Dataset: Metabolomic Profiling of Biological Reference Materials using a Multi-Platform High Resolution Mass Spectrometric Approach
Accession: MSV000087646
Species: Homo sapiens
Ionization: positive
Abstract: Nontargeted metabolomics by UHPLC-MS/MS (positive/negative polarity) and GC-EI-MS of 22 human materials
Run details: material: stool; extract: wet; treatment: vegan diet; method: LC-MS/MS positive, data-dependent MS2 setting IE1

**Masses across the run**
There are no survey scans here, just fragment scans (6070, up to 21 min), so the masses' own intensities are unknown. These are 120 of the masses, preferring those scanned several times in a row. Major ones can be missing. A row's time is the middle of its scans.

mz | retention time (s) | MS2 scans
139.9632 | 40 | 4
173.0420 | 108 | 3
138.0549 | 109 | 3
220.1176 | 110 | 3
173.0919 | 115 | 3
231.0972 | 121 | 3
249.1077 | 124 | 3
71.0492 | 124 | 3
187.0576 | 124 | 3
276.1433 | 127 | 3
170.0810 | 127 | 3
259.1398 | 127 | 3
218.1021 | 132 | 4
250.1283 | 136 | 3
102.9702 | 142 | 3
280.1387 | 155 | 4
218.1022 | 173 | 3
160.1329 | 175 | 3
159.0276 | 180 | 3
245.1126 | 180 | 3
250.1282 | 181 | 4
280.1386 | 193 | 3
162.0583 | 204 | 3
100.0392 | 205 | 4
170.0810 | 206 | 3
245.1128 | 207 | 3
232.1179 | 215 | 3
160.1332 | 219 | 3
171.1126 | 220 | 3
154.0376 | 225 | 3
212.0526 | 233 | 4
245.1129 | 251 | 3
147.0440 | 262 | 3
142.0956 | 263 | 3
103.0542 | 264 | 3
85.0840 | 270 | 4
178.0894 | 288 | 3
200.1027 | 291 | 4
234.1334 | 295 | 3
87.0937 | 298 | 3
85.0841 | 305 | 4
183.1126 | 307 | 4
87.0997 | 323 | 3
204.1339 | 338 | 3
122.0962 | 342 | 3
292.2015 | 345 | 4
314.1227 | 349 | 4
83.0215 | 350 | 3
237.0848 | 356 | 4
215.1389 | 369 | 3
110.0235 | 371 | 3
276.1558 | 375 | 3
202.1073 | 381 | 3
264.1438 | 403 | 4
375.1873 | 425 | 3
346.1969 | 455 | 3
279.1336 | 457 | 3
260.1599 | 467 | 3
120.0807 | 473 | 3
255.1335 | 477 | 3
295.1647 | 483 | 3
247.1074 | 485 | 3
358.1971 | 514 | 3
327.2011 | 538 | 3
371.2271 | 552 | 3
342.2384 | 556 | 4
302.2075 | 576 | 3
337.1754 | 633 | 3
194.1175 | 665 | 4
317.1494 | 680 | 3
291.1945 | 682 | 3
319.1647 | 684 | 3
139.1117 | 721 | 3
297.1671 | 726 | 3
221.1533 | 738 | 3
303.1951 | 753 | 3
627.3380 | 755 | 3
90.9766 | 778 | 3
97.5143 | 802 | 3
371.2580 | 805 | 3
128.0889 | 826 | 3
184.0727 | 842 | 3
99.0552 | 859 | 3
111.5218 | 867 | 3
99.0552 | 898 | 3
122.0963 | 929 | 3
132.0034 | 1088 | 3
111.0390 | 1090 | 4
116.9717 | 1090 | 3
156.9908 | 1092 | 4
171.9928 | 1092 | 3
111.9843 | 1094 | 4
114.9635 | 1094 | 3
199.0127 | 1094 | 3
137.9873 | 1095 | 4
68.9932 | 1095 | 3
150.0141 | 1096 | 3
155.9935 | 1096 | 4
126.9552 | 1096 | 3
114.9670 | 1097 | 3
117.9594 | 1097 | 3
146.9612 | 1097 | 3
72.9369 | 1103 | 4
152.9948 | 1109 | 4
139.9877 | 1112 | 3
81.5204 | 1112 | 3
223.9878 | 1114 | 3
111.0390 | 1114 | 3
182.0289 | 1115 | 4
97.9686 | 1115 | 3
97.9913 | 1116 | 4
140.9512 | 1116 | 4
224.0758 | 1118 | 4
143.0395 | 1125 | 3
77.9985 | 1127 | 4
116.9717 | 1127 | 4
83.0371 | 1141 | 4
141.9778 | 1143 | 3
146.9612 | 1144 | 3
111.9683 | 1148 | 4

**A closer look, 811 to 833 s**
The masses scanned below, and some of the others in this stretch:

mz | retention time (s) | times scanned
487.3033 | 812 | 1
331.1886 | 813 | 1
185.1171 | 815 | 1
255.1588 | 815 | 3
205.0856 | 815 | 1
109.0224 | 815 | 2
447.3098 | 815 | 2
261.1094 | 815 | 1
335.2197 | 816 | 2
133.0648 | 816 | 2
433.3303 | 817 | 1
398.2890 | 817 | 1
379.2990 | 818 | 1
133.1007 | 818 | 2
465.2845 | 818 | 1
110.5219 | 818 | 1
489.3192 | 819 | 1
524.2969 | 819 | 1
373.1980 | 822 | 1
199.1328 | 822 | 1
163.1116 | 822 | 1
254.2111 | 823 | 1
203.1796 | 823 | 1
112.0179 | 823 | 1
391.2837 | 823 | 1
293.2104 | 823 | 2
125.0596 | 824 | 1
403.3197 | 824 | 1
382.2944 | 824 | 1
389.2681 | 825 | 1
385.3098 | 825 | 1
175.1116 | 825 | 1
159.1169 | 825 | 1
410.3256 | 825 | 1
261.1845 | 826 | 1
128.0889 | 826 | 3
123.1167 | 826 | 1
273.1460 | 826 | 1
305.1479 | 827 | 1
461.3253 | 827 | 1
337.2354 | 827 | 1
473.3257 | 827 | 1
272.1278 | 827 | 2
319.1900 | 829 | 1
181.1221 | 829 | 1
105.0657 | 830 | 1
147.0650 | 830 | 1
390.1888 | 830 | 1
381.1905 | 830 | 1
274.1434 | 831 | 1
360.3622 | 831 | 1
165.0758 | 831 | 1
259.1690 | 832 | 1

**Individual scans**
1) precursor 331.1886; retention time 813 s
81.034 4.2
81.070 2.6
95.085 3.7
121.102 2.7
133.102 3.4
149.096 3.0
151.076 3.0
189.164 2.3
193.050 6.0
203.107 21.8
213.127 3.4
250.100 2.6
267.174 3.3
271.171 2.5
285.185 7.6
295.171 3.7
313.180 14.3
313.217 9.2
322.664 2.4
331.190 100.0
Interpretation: Tentatively 15-Hydroxy-7-oxodehydroabietic acid, CC(C)(O)c1ccc2c(c1)C(=O)CC1C(C)(C(=O)O)CCCC21C or a related isomer (C20H26O4, [M+H]+). A better scan would help confirm this. Confidence 0.59.
Peaks: 331.190: C20H27O4+ precursor; 313.180: C20H25O3+ loss of H2O; 285.185: C19H25O2+ loss of CH2O2; 267.174: C19H23O+ loss of CH2O2 + H2O; 213.127: C15H17O+ loss of C5H10O3; 203.107: C13H15O2+ loss of C7H12O2; 193.050: C10H9O4+ loss of C10H18; 189.164: C14H21+ loss of C6H6O4; 151.076: C9H11O2+ loss of C11H16O2; 149.096: C10H13O+ loss of C10H14O3; 133.102: C10H13+ loss of C10H14O4; 121.102: C9H13+; 95.085: C7H11+; 81.070: C6H9+; 81.034: C5H5O+
Ranked candidates for C20H26O4 [M+H]+: 15-Hydroxy-7-oxodehydroabietic acid, CC(C)(O)c1ccc2c(c1)C(=O)CC1C(C)(C(=O)O)CCCC21C 0.31; C=C1C(=O)C23CCC4C(C)(C(=O)O)CCCC4(C)C2=CCC1(O)C3 0.03; none of these 0.66

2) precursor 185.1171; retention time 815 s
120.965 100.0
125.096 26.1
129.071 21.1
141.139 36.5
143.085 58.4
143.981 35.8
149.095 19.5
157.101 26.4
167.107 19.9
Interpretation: Best ion formula, uncertain: C10H17O3+.

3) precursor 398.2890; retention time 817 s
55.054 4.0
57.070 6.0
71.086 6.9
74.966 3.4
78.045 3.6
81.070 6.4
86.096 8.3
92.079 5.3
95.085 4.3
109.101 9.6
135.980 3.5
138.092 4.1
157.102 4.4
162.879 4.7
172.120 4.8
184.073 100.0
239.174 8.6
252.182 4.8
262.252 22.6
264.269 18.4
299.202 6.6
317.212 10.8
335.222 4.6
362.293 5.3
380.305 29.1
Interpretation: By mass alone: 109.101 C8H13+, 86.096 C5H12N+, 81.070 C6H9+, 71.086 C5H11+, 57.070 C4H9+.

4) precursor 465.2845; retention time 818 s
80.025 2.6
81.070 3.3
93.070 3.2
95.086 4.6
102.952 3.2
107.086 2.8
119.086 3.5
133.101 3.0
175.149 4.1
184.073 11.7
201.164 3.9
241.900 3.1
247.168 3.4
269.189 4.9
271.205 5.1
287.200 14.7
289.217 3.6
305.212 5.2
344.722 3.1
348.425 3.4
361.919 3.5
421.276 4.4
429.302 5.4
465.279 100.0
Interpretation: By mass alone: 133.101 C10H13+, 107.086 C8H11+, 95.086 C7H11+, 93.070 C7H9+, 81.070 C6H9+.

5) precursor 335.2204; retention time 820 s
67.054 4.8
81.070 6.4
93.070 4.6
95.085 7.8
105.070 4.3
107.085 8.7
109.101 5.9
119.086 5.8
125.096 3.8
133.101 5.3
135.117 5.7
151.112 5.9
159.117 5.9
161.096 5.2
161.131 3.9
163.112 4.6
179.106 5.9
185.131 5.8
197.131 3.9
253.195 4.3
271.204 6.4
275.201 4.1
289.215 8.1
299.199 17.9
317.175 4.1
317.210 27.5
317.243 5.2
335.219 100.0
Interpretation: Neutral losses: H2O to 317.210, 2 H2O to 299.199, CH2O2 to 289.215, CH2O2 + H2O to 271.204. By mass alone: 163.112 C11H15O+, 159.117 C12H15+, 151.112 C10H15O+, 135.117 C10H15+, 133.101 C10H13+, 125.096 C8H13O+, 119.086 C9H11+, 109.101 C8H13+, 107.085 C8H11+, 105.070 C8H9+, 95.085 C7H11+, 93.070 C7H9+, 81.070 C6H9+, 67.054 C5H7+.

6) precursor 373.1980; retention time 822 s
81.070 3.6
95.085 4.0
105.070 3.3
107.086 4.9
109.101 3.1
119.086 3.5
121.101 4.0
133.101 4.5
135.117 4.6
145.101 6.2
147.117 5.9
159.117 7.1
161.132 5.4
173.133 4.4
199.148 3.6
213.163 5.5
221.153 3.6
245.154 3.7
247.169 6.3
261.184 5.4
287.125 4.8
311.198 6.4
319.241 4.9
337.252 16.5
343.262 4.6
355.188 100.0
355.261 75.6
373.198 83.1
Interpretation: Ion C20H30NaO5+, likely [M+Na]+ of C20H30O5; structure open. Confidence 0.83.
Peaks: 373.198: C20H30NaO5+ precursor; 355.188: C20H28NaO4+ loss of H2O; 311.198: C19H28NaO2+ loss of CH2O3; 287.125: C15H20NaO4+ loss of C5H10O; 261.184: C17H25O2+ loss of C3H5NaO3; 247.169: C16H23O2+ loss of C4H7NaO3; 213.163: C16H21+ loss of C4H9NaO5; 173.133: C13H17+; 161.132: C12H17+; 159.117: C12H15+; 147.117: C11H15+; 145.101: C11H13+; 135.117: C10H15+; 133.101: C10H13+; 107.086: C8H11+

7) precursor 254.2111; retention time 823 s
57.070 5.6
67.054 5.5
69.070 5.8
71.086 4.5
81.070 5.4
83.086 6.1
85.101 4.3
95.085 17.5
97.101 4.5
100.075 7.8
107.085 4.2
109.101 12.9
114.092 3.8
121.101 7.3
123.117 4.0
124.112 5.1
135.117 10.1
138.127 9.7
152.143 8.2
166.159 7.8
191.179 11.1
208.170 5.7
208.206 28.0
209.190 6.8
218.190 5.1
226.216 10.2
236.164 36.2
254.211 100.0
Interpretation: Composition C15H28NO2+; not identified further. Confidence 0.99.
Peaks: 254.211: C15H28NO2+ precursor; 226.216: C14H28NO+ loss of CO; 218.190: C15H24N+ loss of 2 H2O; 209.190: C14H25O+ loss of CH3NO; 208.206: C14H26N+ loss of CH2O2; 208.170: C13H22NO+ loss of C2H6O; 191.179: C14H23+ loss of CH5NO2; 166.159: C11H20N+ loss of C4H8O2; 152.143: C10H18N+ loss of C5H10O2; 138.127: C9H16N+ loss of C6H12O2; 135.117: C10H15+ loss of C5H13NO2; 124.112: C8H14N+ loss of C7H14O2; 123.117: C9H15+ loss of C6H13NO2; 121.101: C9H13+ loss of C6H15NO2; 114.092: C6H12NO+ loss of C9H16O; 109.101: C8H13+ loss of C7H15NO2; 107.085: C8H11+ loss of C7H17NO2; 100.075: C5H10NO+ loss of C10H18O; 97.101: C7H13+ loss of C8H15NO2; 95.085: C7H11+ loss of C8H17NO2; 85.101: C6H13+ loss of C9H15NO2; 83.086: C6H11+ loss of C9H17NO2; 81.070: C6H9+ loss of C9H19NO2; 71.086: C5H11+ loss of C10H17NO2; 69.070: C5H9+ loss of C10H19NO2; 67.054: C5H7+ loss of C10H21NO2; 57.070: C4H9+ loss of C11H19NO2

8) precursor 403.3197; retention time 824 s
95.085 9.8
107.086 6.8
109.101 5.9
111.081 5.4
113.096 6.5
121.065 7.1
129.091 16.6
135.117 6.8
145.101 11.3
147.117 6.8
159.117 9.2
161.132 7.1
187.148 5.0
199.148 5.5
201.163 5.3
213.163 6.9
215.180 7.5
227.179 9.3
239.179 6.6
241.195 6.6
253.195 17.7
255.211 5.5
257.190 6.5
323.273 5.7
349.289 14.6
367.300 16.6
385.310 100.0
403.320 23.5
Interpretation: Composition C26H43O3+; not identified further. Confidence 1.00. Likely class: Steroids and steroid derivatives.
Peaks: 403.320: C26H43O3+ precursor; 385.310: C26H41O2+ loss of H2O; 367.300: C26H39O+ loss of 2 H2O; 349.289: C26H37+ loss of 3 H2O; 323.273: C24H35+; 257.190: C18H25O+ loss of C8H18O2; 255.211: C19H27+ loss of C7H16O3; 241.195: C18H25+ loss of C8H18O3; 227.179: C17H23+ loss of C9H20O3; 215.180: C16H23+ loss of C10H20O3; 213.163: C16H21+ loss of C10H22O3; 201.163: C15H21+; 199.148: C15H19+; 187.148: C14H19+; 161.132: C12H17+; 159.117: C12H15+; 147.117: C11H15+; 145.101: C11H13+; 135.117: C10H15+; 129.091: C7H13O2+; 121.065: C8H9O+; 113.096: C7H13O+; 111.081: C7H11O+; 109.101: C8H13+; 107.086: C8H11+; 95.085: C7H11+

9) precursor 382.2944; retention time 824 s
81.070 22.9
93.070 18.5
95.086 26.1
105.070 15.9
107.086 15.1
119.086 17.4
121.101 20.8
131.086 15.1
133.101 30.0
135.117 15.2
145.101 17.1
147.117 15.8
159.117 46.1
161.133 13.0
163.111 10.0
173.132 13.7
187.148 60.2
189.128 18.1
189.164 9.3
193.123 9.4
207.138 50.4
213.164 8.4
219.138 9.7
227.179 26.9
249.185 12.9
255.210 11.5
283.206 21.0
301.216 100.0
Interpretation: Best ion formula, uncertain: C22H40NO4+. Confidence 0.80.
Peaks: 301.216: C20H29O2+; 283.206: C20H27O+; 255.210: C19H27+; 249.185: C16H25O2+ loss of C6H15NO2; 207.138: C13H19O2+ loss of C9H21NO2; 193.123: C12H17O2+ loss of C10H23NO2; 189.164: C14H21+ loss of C8H19NO4; 189.128: C13H17O+; 187.148: C14H19+; 173.132: C13H17+; 163.111: C11H15O+; 161.133: C12H17+; 159.117: C12H15+; 147.117: C11H15+; 145.101: C11H13+; 135.117: C10H15+; 133.101: C10H13+; 131.086: C10H11+; 121.101: C9H13+; 119.086: C9H11+; 107.086: C8H11+; 105.070: C8H9+; 95.086: C7H11+; 93.070: C7H9+; 81.070: C6H9+

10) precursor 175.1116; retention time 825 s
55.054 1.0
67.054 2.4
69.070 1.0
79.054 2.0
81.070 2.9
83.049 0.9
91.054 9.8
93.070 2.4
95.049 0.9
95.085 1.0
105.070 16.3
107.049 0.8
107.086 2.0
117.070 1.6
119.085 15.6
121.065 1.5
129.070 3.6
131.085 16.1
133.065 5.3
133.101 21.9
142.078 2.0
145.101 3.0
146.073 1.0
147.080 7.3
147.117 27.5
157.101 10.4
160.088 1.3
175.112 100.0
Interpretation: Composition C12H15O+; not identified further. Confidence 1.00.
Peaks: 175.112: C12H15O+ precursor; 157.101: C12H13+ loss of H2O; 147.117: C11H15+ loss of CO; 147.080: C10H11O+ loss of C2H4; 145.101: C11H13+ loss of CH2O; 133.101: C10H13+ loss of C2H2O; 133.065: C9H9O+ loss of C3H6; 131.085: C10H11+ loss of C2H4O; 129.070: C10H9+ loss of C2H6O; 121.065: C8H9O+ loss of C4H6; 119.085: C9H11+ loss of C3H4O; 117.070: C9H9+ loss of C3H6O; 107.086: C8H11+ loss of C4H4O; 105.070: C8H9+ loss of C4H6O; 93.070: C7H9+ loss of C5H6O; 91.054: C7H7+ loss of C5H8O; 81.070: C6H9+ loss of C6H6O; 79.054: C6H7+ loss of C6H8O; 67.054: C5H7+ loss of C7H8O

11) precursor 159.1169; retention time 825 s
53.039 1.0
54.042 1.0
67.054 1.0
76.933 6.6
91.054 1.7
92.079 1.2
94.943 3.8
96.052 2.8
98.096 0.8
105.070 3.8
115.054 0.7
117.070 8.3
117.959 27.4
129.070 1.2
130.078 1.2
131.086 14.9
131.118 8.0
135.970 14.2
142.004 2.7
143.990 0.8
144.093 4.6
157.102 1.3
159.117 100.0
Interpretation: Composition C12H15+; not identified further.

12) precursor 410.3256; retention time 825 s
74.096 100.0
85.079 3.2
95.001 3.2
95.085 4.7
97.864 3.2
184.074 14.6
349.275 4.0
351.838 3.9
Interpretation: Tentative formulas, best first: C24H44NO4+, score 0.80. Under C24H44NO4+: fragment formulas: 95.085 C7H11+, 74.096 C4H12N+.

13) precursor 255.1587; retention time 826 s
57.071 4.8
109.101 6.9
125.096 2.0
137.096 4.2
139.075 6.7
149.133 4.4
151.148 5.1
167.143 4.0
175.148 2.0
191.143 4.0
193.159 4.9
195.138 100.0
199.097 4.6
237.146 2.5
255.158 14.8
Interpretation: Composition C14H23O4+; not identified further. Confidence 0.99.
Peaks: 255.158: C14H23O4+ precursor; 199.097: C10H15O4+ loss of C4H8; 195.138: C12H19O2+ loss of C2H4O2; 193.159: C13H21O+ loss of CH2O3; 191.143: C13H19O+ loss of CH2O2 + H2O; 167.143: C11H19O+ loss of C3H4O3; 151.148: C11H19+ loss of C3H4O4; 149.133: C11H17+ loss of C3H6O4; 139.075: C8H11O2+ loss of C6H12O2; 137.096: C9H13O+ loss of C5H10O3; 109.101: C8H13+ loss of C6H10O4

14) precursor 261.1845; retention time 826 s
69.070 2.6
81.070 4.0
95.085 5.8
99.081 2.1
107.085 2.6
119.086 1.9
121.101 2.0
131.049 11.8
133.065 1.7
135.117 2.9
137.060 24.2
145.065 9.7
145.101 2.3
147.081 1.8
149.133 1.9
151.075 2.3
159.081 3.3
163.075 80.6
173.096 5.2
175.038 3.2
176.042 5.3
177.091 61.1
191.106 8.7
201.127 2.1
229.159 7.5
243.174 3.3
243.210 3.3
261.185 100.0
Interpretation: Tentatively Paradol, CCCCCCCC(=O)CCc1ccc(O)c(OC)c1 (C17H26O3, [M+H-H2O]+). Confidence 0.63. Likely class: Phenols.
Peaks: 261.185: C17H25O2+ precursor; 243.174: C17H23O+ loss of H2O; 229.159: C16H21O+ loss of CH4O; 191.106: C12H15O2+ loss of C5H10; 177.091: C11H13O2+ loss of C6H12; 173.096: C12H13O+ loss of C5H12O; 163.075: C10H11O2+ loss of C7H14; 159.081: C11H11O+ loss of C6H14O; 145.065: C10H9O+ loss of C7H16O; 137.060: C8H9O2+ loss of C9H16; 131.049: C9H7O+ loss of C8H18O; 95.085: C7H11+ loss of C10H14O2; 81.070: C6H9+ loss of C11H16O2
Ranked candidates for C17H26O3 [M+H-H2O]+: Paradol, CCCCCCCC(=O)CCc1ccc(O)c(OC)c1 0.63; none of these 0.37

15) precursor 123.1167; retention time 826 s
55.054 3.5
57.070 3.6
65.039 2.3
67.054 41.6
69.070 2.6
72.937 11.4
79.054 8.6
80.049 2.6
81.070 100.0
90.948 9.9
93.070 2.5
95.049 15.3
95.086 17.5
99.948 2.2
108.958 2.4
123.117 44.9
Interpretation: Composition C9H15+; not identified further. Confidence 1.00.
Peaks: 123.117: C9H15+ precursor; 95.086: C7H11+ loss of C2H4; 81.070: C6H9+ loss of C3H6; 79.054: C6H7+ loss of C3H8; 67.054: C5H7+ loss of C4H8

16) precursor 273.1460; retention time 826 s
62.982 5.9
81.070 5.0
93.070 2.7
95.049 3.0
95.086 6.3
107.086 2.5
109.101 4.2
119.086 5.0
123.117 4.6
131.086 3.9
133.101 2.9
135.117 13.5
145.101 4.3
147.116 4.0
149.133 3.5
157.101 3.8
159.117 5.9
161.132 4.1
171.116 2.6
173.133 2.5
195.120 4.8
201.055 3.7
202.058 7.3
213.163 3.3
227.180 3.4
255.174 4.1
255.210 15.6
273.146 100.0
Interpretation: Best ion formula, uncertain: C15H22NaO3+. This ion alone may not settle the call. Confidence 0.84.
Peaks: 273.146: C15H22NaO3+ precursor; 173.133: C13H17+ loss of C2H5NaO3; 171.116: C13H15+; 161.132: C12H17+ loss of C3H5NaO3; 159.117: C12H15+ loss of C3H7NaO3; 157.101: C12H13+; 149.133: C11H17+ loss of C4H5NaO3; 147.116: C11H15+ loss of C4H7NaO3; 145.101: C11H13+ loss of C4H9NaO3; 135.117: C10H15+ loss of C5H7NaO3; 133.101: C10H13+ loss of C5H9NaO3; 131.086: C10H11+ loss of C5H11NaO3; 123.117: C9H15+ loss of C6H7NaO3; 119.086: C9H11+ loss of C6H11NaO3; 109.101: C8H13+ loss of C7H9NaO3; 107.086: C8H11+ loss of C7H11NaO3; 95.086: C7H11+ loss of C8H11NaO3; 95.049: C6H7O+ loss of C9H15NaO2; 93.070: C7H9+ loss of C8H13NaO3; 81.070: C6H9+ loss of C9H13NaO3

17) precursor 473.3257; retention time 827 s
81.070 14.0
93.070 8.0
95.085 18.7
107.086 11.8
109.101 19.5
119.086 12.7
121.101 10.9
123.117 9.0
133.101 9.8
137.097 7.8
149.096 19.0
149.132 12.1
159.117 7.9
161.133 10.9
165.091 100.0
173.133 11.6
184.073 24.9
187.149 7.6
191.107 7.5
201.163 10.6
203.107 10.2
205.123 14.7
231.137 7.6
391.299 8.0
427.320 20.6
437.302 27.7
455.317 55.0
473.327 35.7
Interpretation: Composition C29H45O5+; not identified further. Confidence 0.99.
Peaks: 473.327: C29H45O5+ precursor; 427.320: C28H43O3+ loss of CH2O2; 391.299: C28H39O+; 231.137: C15H19O2+; 205.123: C13H17O2+; 203.107: C13H15O2+; 201.163: C15H21+; 191.107: C12H15O2+; 173.133: C13H17+; 165.091: C10H13O2+; 161.133: C12H17+; 159.117: C12H15+; 149.132: C11H17+; 149.096: C10H13O+; 137.097: C9H13O+; 133.101: C10H13+; 123.117: C9H15+; 121.101: C9H13+; 119.086: C9H11+; 109.101: C8H13+; 107.086: C8H11+; 95.085: C7H11+; 93.070: C7H9+; 81.070: C6H9+

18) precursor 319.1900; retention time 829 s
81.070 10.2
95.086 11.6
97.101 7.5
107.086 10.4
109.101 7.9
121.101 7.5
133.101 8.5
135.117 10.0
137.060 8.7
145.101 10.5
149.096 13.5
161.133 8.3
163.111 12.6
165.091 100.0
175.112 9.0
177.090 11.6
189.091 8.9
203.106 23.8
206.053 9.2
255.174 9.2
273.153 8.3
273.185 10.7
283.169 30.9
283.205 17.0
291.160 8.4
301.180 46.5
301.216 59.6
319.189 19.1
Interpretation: Ion C19H27O4+, likely [M+H]+ of C19H26O4; structure open. Confidence 0.81.
Peaks: 319.189: C19H27O4+ precursor; 301.180: C19H25O3+ loss of H2O; 291.160: C17H23O4+ loss of C2H4; 283.169: C19H23O2+ loss of 2 H2O; 273.185: C18H25O2+ loss of CH2O2; 255.174: C18H23O+ loss of CH2O2 + H2O; 203.106: C13H15O2+ loss of C6H12O2; 189.091: C12H13O2+ loss of C7H14O2; 177.090: C11H13O2+ loss of C8H14O2; 175.112: C12H15O+ loss of C7H12O3; 165.091: C10H13O2+ loss of C9H14O2; 163.111: C11H15O+ loss of C8H12O3; 161.133: C12H17+ loss of C7H10O4; 149.096: C10H13O+ loss of C9H14O3; 145.101: C11H13+ loss of C8H14O4; 137.060: C8H9O2+ loss of C11H18O2; 135.117: C10H15+ loss of C9H12O4; 133.101: C10H13+ loss of C9H14O4; 121.101: C9H13+ loss of C10H14O4; 109.101: C8H13+; 107.086: C8H11+; 97.101: C7H13+; 95.086: C7H11+; 81.070: C6H9+
Ranked candidates for C19H26O4 [M+H]+: Cc1c(C)c2c(c(C)c1O)C=CC(C)(CCCC(C)C(=O)O)O2 (in silico) 0.12; none of these 0.88

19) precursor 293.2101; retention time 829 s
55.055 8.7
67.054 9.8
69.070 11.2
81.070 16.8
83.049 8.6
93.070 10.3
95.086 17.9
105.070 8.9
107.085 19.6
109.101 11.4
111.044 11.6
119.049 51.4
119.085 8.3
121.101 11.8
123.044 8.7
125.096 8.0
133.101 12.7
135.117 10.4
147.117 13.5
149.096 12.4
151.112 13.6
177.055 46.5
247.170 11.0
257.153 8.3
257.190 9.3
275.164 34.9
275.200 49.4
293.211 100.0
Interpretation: Best ion formula, uncertain: C18H29O3+. Confidence 0.65.
Peaks: 293.211: C18H29O3+ precursor; 275.200: C18H27O2+ loss of H2O; 257.190: C18H25O+ loss of 2 H2O; 247.170: C16H23O2+ loss of C2H6O; 151.112: C10H15O+ loss of C8H14O2; 149.096: C10H13O+ loss of C8H16O2; 147.117: C11H15+ loss of C7H14O3; 135.117: C10H15+ loss of C8H14O3; 133.101: C10H13+ loss of C8H16O3; 125.096: C8H13O+ loss of C10H16O2; 123.044: C7H7O2+ loss of C11H22O; 121.101: C9H13+ loss of C9H16O3; 119.085: C9H11+ loss of C9H18O3; 119.049: C8H7O+ loss of C10H22O2; 111.044: C6H7O2+ loss of C12H22O; 109.101: C8H13+ loss of C10H16O3; 107.085: C8H11+ loss of C10H18O3; 105.070: C8H9+ loss of C10H20O3; 95.086: C7H11+ loss of C11H18O3; 93.070: C7H9+; 83.049: C5H7O+; 81.070: C6H9+; 69.070: C5H9+; 67.054: C5H7+; 55.055: C4H7+

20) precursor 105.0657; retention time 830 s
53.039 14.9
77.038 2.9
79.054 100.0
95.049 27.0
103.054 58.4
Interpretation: Unknown.

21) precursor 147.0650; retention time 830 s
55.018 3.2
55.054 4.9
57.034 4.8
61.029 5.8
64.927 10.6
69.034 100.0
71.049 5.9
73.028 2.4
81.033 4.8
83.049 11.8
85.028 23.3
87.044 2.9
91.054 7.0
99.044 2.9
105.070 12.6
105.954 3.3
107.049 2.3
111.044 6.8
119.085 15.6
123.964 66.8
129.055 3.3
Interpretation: Composition C6H11O4+; not identified further. Confidence 1.00.
Peaks: 111.044: C6H7O2+ loss of 2 H2O; 85.028: C4H5O2+ loss of C2H6O2; 83.049: C5H7O+ loss of CH2O2 + H2O; 81.033: C5H5O+; 71.049: C4H7O+ loss of C2H4O3; 69.034: C4H5O+ loss of C2H6O3; 61.029: C2H5O2+ loss of C4H6O2; 57.034: C3H5O+ loss of C3H6O3; 55.054: C4H7+ loss of C2H4O4
Ranked candidates: Isosorbide, OC1COC2C(O)COC12 as [M+H]+ 0.21; 1,5-anhydro-glucitol, OCC1OCC(O)C(O)C1O as [M+H-H2O]+ 0.08; Arabino-2-deoxyhexose, OCC1OC(O)CC(O)C1O as [M+H-H2O]+ 0.07; 2-[(1R)-1,2-dihydroxyethyl]oxolane-3,4-diol, OCC(O)C1OCC(O)C1O as [M+H-H2O]+ 0.05; 5-[(1R)-1,2-dihydroxyethyl]oxolane-2,4-diol, OCC(O)C1OC(O)CC1O as [M+H-H2O]+ 0.03; none of these 0.56

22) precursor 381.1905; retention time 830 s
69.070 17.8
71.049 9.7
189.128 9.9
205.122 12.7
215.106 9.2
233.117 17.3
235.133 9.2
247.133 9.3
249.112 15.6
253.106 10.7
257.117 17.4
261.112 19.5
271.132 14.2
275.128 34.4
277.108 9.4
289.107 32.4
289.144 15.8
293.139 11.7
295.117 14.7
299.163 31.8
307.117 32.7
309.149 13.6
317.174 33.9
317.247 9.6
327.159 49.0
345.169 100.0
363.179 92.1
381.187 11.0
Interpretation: Ion C20H29O7+, likely [M+H]+ of C20H28O7; structure open. Confidence 0.97.
Peaks: 381.187: C20H29O7+ precursor; 363.179: C20H27O6+ loss of H2O; 345.169: C20H25O5+ loss of 2 H2O; 327.159: C20H23O4+ loss of 3 H2O; 317.174: C19H25O4+ loss of CH2O2 + H2O; 309.149: C20H21O3+; 307.117: C16H19O6+ loss of C4H10O; 299.163: C19H23O3+; 295.117: C15H19O6+ loss of C5H10O; 293.139: C16H21O5+ loss of C4H8O2; 289.144: C17H21O4+ loss of C3H8O3; 275.128: C16H19O4+ loss of C4H10O3; 271.132: C17H19O3+; 261.112: C15H17O4+ loss of C5H12O3; 249.112: C14H17O4+ loss of C6H12O3; 247.133: C15H19O3+ loss of C5H10O4; 235.133: C14H19O3+ loss of C6H10O4; 233.117: C14H17O3+ loss of C6H12O4; 215.106: C14H15O2+ loss of C6H14O5; 205.122: C13H17O2+ loss of C7H12O5; 189.128: C13H17O+ loss of C7H12O6; 71.049: C4H7O+; 69.070: C5H9+
Ranked candidates for C20H28O7 [M+H]+: CC(C)=CCC1(O)C(=O)C(C(=O)C(C)C)=C(O)C1(O)C(=O)C=CC(C)(C)O 0.32; CC(C)=CC1OC(C)(C)C2CC3(O)C(=O)C(C(=O)C(C)C)=C(O)C3(O)C12O 0.04; CC(C)=CC1C(=O)C2(O)C(O)=C(C(=O)C(C)C)C(=O)C2(O)CC1C(C)(C)O 0.03; none of these 0.61

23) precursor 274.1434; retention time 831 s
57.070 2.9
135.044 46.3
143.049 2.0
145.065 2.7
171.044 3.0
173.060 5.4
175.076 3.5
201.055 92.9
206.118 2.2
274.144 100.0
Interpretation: Putatively Piperlonguminine (C16H19NO3, [M+H]+): CC(C)CNC(=O)C=CC=Cc1ccc2c(c1)OCO2. Class: Benzodioxoles.
Peaks: 274.144: C16H20NO3+ precursor; 206.118: C12H16NO2+ loss of C4H4O; 201.055: C12H9O3+ from *C(=O)C=CC=Cc1ccc2c(c1)OCO2; 175.076: C11H11O2+ from *C=CC=Cc1ccc2c(c1)OCO2; 173.060: C11H9O2+ from *C=CC=Cc1ccc2c(c1)OCO2; 171.044: C11H7O2+ loss of C5H13NO; 145.065: C10H9O+ loss of C6H11NO2; 143.049: C10H7O+ loss of C6H13NO2; 135.044: C8H7O2+ loss of C8H13NO; 57.070: C4H9+ from *CC(C)C

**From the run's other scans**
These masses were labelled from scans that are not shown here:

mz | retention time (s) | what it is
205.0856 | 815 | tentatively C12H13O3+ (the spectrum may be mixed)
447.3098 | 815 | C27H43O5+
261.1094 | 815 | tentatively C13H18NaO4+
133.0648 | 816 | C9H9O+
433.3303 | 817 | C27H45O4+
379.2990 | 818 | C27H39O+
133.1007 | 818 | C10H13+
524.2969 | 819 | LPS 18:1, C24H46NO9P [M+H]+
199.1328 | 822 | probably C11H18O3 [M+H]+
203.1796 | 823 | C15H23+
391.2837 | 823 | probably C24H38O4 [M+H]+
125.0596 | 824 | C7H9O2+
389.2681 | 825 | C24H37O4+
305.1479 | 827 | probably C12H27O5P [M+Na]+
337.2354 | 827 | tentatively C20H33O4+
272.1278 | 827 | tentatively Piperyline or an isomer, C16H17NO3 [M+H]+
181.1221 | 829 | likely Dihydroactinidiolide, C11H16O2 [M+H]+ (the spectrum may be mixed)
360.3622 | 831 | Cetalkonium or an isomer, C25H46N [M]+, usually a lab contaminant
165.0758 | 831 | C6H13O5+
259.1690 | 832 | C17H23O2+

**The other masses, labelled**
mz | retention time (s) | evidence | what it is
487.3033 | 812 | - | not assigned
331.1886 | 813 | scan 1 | tentatively 15-Hydroxy-7-oxodehydroabietic acid or an isomer, C20H26O4 [M+H]+
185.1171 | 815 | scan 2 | tentatively C10H17O3+
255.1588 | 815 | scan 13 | C14H23O4+
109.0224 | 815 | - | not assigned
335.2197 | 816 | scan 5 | not assigned
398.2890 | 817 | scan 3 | not assigned
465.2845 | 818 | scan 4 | not assigned
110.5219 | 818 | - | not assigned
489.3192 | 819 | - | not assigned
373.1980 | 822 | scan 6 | probably C20H30O5 [M+Na]+
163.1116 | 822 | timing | probably [M+H-2H2O]+ of the molecule that gives 199.1328 (C11H18O3)
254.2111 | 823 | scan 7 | C15H28NO2+
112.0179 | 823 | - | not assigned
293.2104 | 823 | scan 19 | tentatively C18H29O3+
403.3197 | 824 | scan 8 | C26H43O3+
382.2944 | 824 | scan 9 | tentatively C22H40NO4+
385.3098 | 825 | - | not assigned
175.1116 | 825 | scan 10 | C12H15O+
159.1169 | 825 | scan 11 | probably C12H15+
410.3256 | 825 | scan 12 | not assigned
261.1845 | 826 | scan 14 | tentatively Paradol, C17H26O3 [M+H-H2O]+
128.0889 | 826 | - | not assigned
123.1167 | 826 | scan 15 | C9H15+
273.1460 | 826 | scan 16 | tentatively C15H22NaO3+
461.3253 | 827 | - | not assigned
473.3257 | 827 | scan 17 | C29H45O5+
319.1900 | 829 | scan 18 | probably C19H26O4 [M+H]+
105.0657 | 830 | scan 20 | not assigned
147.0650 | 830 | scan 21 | C6H11O4+
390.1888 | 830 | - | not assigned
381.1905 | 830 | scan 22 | probably C20H28O7 [M+H]+
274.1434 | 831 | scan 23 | putatively Piperlonguminine, C16H19NO3 [M+H]+

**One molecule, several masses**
- At 822 s, 2 masses probably come from one molecule, C11H18O3: 199.1328 [M+H]+ and 163.1116 [M+H-2H2O]+.